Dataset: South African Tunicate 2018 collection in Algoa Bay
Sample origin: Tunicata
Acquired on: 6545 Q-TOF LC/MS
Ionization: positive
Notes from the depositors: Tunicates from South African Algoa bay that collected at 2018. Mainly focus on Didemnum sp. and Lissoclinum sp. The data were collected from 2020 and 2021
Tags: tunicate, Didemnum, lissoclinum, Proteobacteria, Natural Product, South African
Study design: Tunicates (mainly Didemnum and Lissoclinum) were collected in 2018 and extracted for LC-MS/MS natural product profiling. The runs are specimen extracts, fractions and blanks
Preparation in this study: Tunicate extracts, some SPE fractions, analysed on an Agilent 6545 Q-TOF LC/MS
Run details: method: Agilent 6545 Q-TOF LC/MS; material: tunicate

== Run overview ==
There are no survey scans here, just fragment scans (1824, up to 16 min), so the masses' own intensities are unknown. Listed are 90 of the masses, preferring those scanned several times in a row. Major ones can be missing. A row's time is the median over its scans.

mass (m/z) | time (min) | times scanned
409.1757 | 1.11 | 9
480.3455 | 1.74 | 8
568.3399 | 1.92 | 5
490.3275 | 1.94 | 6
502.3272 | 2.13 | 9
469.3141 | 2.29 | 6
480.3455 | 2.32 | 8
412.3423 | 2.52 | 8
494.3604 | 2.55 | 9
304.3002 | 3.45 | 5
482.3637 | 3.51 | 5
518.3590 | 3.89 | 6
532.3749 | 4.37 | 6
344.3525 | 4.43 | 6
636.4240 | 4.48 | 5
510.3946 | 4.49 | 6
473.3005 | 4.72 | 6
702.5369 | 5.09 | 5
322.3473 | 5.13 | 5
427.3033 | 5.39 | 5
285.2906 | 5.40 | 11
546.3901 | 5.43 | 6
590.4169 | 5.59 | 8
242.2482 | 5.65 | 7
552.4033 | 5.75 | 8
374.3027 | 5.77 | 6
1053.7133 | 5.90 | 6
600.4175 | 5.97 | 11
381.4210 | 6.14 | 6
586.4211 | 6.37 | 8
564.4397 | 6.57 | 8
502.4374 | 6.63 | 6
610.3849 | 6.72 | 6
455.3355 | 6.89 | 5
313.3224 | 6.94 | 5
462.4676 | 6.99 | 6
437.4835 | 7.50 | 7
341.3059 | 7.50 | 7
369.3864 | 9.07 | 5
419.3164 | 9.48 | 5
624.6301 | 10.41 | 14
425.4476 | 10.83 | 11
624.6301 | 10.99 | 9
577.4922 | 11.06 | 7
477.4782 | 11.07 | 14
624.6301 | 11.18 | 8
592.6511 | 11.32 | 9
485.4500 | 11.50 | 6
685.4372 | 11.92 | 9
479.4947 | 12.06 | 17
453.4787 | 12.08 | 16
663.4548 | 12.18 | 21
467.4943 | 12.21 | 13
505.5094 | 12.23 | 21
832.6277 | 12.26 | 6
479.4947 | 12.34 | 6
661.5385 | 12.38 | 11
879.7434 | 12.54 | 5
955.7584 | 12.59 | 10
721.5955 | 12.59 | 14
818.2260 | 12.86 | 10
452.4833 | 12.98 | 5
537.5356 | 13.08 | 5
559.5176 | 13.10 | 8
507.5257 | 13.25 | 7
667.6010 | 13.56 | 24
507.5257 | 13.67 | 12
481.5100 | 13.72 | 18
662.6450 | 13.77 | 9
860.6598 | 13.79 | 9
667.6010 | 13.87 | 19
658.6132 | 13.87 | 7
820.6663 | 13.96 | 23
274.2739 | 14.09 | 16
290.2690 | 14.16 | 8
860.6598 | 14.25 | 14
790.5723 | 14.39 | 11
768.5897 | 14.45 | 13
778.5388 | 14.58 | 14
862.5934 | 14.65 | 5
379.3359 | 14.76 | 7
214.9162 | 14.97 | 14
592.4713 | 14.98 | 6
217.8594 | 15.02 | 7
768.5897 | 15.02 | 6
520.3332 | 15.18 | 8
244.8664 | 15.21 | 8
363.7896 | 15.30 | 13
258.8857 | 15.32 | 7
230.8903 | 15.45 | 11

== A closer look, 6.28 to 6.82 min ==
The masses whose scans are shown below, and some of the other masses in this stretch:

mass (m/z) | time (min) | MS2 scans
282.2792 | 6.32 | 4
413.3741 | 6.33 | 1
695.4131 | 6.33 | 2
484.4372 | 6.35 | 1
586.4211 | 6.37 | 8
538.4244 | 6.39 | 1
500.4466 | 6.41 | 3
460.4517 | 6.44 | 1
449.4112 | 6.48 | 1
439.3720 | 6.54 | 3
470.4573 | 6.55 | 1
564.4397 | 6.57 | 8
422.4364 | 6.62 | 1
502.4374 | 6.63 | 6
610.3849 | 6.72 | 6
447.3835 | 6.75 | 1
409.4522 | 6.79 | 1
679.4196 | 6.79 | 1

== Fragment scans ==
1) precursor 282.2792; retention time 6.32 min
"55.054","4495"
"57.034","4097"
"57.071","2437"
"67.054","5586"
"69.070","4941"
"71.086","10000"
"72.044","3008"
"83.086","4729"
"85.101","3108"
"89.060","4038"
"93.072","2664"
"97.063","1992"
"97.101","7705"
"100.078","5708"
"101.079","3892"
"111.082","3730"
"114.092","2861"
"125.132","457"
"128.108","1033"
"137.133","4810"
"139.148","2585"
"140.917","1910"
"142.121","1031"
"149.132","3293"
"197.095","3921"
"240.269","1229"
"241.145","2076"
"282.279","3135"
Likely formula C18H35NO ([M+H]+, ion C18H36NO+).
Peak assignments: 55.054: C4H7+; 57.034: C3H5O+; 57.071: C4H9+; 67.054: C5H7+; 69.070: C5H9+; 71.086: C5H11+; 72.044: C3H6NO+; 83.086: C6H11+; 85.101: C6H13+; 97.101: C7H13+; 114.092: C6H12NO+; 125.132: C9H17+; 137.133: C10H17+; 139.148: C10H19+; 149.132: C11H17+; 240.269: C16H34N+; 282.279: C18H36NO+ precursor

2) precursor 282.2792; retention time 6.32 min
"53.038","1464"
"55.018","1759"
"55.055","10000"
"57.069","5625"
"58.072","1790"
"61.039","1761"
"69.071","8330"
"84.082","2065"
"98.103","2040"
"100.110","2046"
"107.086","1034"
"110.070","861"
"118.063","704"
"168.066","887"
The ion is C18H36NO+.
Peak assignments: 53.038: C4H5+; 55.018: C3H3O+; 55.055: C4H7+; 57.069: C4H9+; 69.071: C5H9+; 107.086: C8H11+

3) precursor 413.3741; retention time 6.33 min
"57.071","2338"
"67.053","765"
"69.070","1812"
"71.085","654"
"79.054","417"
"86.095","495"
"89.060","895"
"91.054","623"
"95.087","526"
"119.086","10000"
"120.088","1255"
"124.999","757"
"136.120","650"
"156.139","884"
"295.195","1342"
Low-mass fragments fit 156.139 C9H18NO+, 119.086 C9H11+, 91.054 C7H7+, 89.060 C4H9O2+, 71.085 C5H11+, 69.070 C5H9+. Ranked ion formulas (unconfirmed): C24H49N2O3+ 0.42. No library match.

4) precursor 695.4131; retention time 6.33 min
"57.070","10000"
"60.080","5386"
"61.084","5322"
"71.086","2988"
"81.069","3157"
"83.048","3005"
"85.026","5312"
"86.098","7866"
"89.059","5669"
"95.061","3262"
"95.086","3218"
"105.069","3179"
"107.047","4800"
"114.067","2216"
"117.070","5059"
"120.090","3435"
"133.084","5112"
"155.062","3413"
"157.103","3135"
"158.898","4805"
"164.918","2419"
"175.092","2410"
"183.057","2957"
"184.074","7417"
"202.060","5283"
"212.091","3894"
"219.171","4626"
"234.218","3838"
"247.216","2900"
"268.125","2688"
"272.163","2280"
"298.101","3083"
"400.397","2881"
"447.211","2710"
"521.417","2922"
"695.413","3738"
Low-mass fragments fit 117.070 C9H9+, 105.069 C8H9+, 81.069 C6H9+, 60.080 C3H10N+, 57.070 C4H9+. No formula scored well. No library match.

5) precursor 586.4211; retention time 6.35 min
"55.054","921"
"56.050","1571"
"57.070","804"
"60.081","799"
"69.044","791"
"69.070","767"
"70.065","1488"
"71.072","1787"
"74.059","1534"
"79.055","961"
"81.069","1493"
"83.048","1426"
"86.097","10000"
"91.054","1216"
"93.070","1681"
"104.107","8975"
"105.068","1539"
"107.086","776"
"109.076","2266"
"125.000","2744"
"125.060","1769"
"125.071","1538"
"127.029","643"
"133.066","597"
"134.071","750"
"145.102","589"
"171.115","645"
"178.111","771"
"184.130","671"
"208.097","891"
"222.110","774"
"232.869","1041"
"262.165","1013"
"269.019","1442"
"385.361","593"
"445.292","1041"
Tentatively the lipid LPC O-22:1 (C30H62NO6P, [M+Na]+). This scan alone may not settle the call.
Peak assignments: 55.054: C4H7+; 56.050: C3H6N+; 57.070: C4H9+; 60.081: C3H10N+; 69.070: C5H9+; 70.065: C4H8N+; 74.059: C3H8NO+; 79.055: C6H7+; 81.069: C6H9+; 83.048: C5H7O+; 86.097: C5H12N+; 91.054: C7H7+; 93.070: C7H9+; 104.107: C5H14NO+; 107.086: C8H11+; 125.060: C7H9O2+; 145.102: C11H13+; 184.130: C8H19NNaO2+; 208.097: C11H14NO3+

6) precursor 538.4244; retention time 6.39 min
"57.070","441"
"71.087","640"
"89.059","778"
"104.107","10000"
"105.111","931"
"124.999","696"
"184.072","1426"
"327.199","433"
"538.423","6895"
Likely formula C28H60NO6P ([M+H]+, ion C28H61NO6P+). Class: Glycerophospholipids. This scan alone may not settle the call.
Peak assignments: 57.070: C4H9+; 104.107: C5H14NO+; 124.999: C2H6O4P+; 538.423: C28H61NO6P+ precursor

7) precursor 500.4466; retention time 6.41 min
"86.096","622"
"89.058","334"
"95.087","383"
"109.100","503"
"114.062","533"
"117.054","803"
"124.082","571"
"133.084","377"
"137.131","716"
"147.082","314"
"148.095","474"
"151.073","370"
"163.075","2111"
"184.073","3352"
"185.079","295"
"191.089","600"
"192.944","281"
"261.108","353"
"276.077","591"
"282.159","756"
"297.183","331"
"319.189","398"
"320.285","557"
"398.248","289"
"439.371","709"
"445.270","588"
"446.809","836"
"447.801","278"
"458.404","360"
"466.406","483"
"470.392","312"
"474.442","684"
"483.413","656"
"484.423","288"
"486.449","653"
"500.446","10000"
Low-mass fragments fit 117.054 C5H9O3+, 86.096 C5H12N+. No formula scored well. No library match.

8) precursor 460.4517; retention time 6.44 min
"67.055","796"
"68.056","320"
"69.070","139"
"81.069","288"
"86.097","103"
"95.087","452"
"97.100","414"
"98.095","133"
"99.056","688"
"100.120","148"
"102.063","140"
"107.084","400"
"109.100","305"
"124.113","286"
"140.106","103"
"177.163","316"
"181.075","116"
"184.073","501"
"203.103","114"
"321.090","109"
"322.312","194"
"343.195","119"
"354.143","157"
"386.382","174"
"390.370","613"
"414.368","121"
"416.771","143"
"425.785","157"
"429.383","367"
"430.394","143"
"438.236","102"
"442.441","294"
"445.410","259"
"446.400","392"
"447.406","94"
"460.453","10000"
Neutral losses: H2O to 442.441. Low-mass fragments fit 124.113 C8H14N+, 99.056 C4H7N2O+, 97.100 C7H13+, 81.069 C6H9+, 69.070 C5H9+. No formula scored well. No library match.

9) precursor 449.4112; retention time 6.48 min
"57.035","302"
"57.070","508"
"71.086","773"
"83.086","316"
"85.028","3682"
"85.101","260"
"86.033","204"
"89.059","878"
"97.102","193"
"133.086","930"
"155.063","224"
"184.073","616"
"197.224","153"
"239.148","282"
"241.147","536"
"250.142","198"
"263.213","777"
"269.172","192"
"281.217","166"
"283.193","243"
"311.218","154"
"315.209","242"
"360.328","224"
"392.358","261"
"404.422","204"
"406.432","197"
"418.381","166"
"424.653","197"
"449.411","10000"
Low-mass fragments fit 133.086 C6H13O3+, 89.059 C4H9O2+, 85.101 C6H13+, 85.028 C4H5O2+, 71.086 C5H11+, 57.070 C4H9+. Commonly read as 133.086 (polyethylene glycol unit), 89.059 (polyethylene glycol unit), though other structures fit. No formula scored well. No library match.

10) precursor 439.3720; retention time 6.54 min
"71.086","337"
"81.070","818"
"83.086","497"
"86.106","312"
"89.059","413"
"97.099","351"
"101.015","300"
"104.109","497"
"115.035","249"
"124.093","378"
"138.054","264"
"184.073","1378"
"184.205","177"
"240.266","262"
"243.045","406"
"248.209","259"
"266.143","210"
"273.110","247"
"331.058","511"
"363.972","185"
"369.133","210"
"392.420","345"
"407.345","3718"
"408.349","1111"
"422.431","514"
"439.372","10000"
Neutral losses: CH4O to 407.345. Low-mass fragments fit 83.086 C6H11+, 81.070 C6H9+. No formula scored well. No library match.

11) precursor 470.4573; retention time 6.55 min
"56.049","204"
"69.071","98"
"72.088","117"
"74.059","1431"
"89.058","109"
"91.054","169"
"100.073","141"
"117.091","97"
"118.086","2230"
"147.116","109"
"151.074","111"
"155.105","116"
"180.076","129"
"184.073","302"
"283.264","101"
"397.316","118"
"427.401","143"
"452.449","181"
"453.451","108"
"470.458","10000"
Best ion formula, uncertain: C29H60NO3+.
Peak assignments: 56.049: C3H6N+; 69.071: C5H9+; 74.059: C3H8NO+; 91.054: C7H7+; 117.091: C6H13O2+; 118.086: C5H12NO2+; 147.116: C11H15+; 283.264: C18H35O2+; 470.458: C29H60NO3+ precursor

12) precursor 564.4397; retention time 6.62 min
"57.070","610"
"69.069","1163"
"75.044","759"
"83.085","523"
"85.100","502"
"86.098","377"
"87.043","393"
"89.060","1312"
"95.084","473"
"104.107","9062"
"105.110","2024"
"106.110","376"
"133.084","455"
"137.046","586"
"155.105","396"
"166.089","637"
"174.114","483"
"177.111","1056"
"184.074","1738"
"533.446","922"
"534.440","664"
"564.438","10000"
Likely the lipid LPC O-22:1 (C30H62NO6P, [M+H]+).
Peak assignments: 57.070: C4H9+; 69.069: C5H9+; 75.044: C3H7O2+; 83.085: C6H11+; 85.100: C6H13+; 87.043: C4H7O2+; 104.107: C5H14NO+; 564.438: C30H63NO6P+ precursor

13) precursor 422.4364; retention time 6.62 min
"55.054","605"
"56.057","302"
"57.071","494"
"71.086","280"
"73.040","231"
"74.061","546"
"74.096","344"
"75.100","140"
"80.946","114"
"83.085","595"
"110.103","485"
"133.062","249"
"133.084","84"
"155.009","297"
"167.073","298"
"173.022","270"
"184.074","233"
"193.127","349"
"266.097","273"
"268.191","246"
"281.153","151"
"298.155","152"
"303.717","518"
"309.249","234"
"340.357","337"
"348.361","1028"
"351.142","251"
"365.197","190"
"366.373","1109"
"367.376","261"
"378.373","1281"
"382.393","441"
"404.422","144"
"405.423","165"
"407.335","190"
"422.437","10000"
The ion is C28H56NO+.

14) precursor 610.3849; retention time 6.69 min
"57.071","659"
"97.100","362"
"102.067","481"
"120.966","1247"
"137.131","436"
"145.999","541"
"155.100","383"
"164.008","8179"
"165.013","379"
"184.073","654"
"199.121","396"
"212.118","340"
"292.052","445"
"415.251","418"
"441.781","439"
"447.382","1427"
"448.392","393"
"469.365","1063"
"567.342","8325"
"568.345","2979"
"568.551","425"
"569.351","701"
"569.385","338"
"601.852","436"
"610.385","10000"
The ion is C31H58NNaO7P+. Class: Glycerophospholipids.
Peak assignments: 57.071: C4H9+; 97.100: C7H13+; 164.008: C2H8NNaO4P+; 469.365: C29H50NaO3+; 567.342: C29H53NaO7P+; 610.385: C31H58NNaO7P+ precursor

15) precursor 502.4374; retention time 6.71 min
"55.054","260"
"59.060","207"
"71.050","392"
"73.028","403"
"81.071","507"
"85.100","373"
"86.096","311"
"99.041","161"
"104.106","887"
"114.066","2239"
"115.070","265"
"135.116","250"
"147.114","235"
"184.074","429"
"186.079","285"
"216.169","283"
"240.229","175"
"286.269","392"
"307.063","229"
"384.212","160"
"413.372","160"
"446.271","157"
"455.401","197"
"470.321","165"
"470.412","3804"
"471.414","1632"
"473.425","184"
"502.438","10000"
Low-mass fragments fit 135.116 C10H15+, 114.066 C4H8N3O+, 104.106 C5H14NO+, 86.096 C5H12N+, 73.028 C3H5O2+, 71.050 C4H7O+, 59.060 C2H7N2+, 55.054 C4H7+. Commonly read as 104.106 (choline), though other structures fit. No formula scored well. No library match.

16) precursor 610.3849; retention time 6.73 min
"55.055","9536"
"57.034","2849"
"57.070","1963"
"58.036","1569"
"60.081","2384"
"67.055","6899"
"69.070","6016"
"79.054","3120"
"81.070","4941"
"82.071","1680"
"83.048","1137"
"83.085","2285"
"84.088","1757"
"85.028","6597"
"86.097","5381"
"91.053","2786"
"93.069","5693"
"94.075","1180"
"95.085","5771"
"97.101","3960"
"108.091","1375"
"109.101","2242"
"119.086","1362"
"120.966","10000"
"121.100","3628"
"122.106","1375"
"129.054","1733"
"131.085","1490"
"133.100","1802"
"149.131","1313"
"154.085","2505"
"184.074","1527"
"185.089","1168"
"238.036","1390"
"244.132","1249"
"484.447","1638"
Best ion formula, uncertain: C31H58NNaO7P+. This scan alone may not settle the call.
Peak assignments: 55.055: C4H7+; 57.034: C3H5O+; 57.070: C4H9+; 60.081: C3H10N+; 67.055: C5H7+; 69.070: C5H9+; 79.054: C6H7+; 81.070: C6H9+; 83.085: C6H11+; 85.028: C4H5O2+; 86.097: C5H12N+; 91.053: C7H7+; 93.069: C7H9+; 95.085: C7H11+; 97.101: C7H13+; 109.101: C8H13+; 119.086: C9H11+; 129.054: C6H9O3+; 131.085: C10H11+; 154.085: C8H12NO2+; 238.036: C9H12NaO4P+•; 244.132: C15H18NO2+

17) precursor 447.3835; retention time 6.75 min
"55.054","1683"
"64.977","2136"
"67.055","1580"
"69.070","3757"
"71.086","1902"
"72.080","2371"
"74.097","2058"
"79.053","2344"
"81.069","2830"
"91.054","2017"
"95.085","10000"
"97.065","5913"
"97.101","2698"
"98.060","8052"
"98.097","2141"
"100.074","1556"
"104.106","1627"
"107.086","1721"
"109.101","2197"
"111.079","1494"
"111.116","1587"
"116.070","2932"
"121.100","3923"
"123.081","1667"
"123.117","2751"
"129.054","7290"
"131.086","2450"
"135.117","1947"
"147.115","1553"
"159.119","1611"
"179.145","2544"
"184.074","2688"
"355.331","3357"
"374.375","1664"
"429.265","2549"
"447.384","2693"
The ion is C29H51O3+.
Peak assignments: 55.054: C4H7+; 67.055: C5H7+; 69.070: C5H9+; 71.086: C5H11+; 81.069: C6H9+; 91.054: C7H7+; 95.085: C7H11+; 97.065: C6H9O+; 97.101: C7H13+; 107.086: C8H11+; 109.101: C8H13+; 111.116: C8H15+; 123.117: C9H15+; 129.054: C6H9O3+; 131.086: C10H11+; 135.117: C10H15+; 447.384: C29H51O3+ precursor

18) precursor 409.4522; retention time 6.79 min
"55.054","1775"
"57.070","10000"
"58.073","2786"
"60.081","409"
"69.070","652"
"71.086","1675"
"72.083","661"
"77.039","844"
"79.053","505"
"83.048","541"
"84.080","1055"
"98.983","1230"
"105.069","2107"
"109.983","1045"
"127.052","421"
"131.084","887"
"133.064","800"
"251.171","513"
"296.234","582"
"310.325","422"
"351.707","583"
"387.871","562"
The ion is C27H57N2+. Another ion of the same compound would help confirm this.
Peak assignments: 55.054: C4H7+; 57.070: C4H9+; 60.081: C3H10N+; 69.070: C5H9+; 71.086: C5H11+; 84.080: C5H10N+

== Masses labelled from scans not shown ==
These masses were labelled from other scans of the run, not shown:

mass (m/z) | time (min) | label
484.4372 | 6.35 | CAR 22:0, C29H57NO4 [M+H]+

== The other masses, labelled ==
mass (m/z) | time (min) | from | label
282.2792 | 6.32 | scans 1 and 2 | probably C18H35NO [M+H]+
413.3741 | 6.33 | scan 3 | unlabelled
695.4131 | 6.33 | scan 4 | unlabelled
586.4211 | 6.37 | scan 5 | tentatively LPC O-22:1, C30H62NO6P [M+Na]+
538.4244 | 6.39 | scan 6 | probably C28H60NO6P [M+H]+
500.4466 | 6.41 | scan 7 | unlabelled
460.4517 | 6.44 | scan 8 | unlabelled
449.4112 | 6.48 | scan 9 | unlabelled
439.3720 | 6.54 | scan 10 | unlabelled
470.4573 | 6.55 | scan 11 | tentatively C29H60NO3+
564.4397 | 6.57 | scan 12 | likely LPC O-22:1, C30H62NO6P [M+H]+
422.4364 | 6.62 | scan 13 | probably C28H56NO+
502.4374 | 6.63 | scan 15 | unlabelled
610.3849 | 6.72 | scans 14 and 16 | C31H58NNaO7P+
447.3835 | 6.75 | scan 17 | C29H51O3+
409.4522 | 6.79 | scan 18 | probably C27H57N2+
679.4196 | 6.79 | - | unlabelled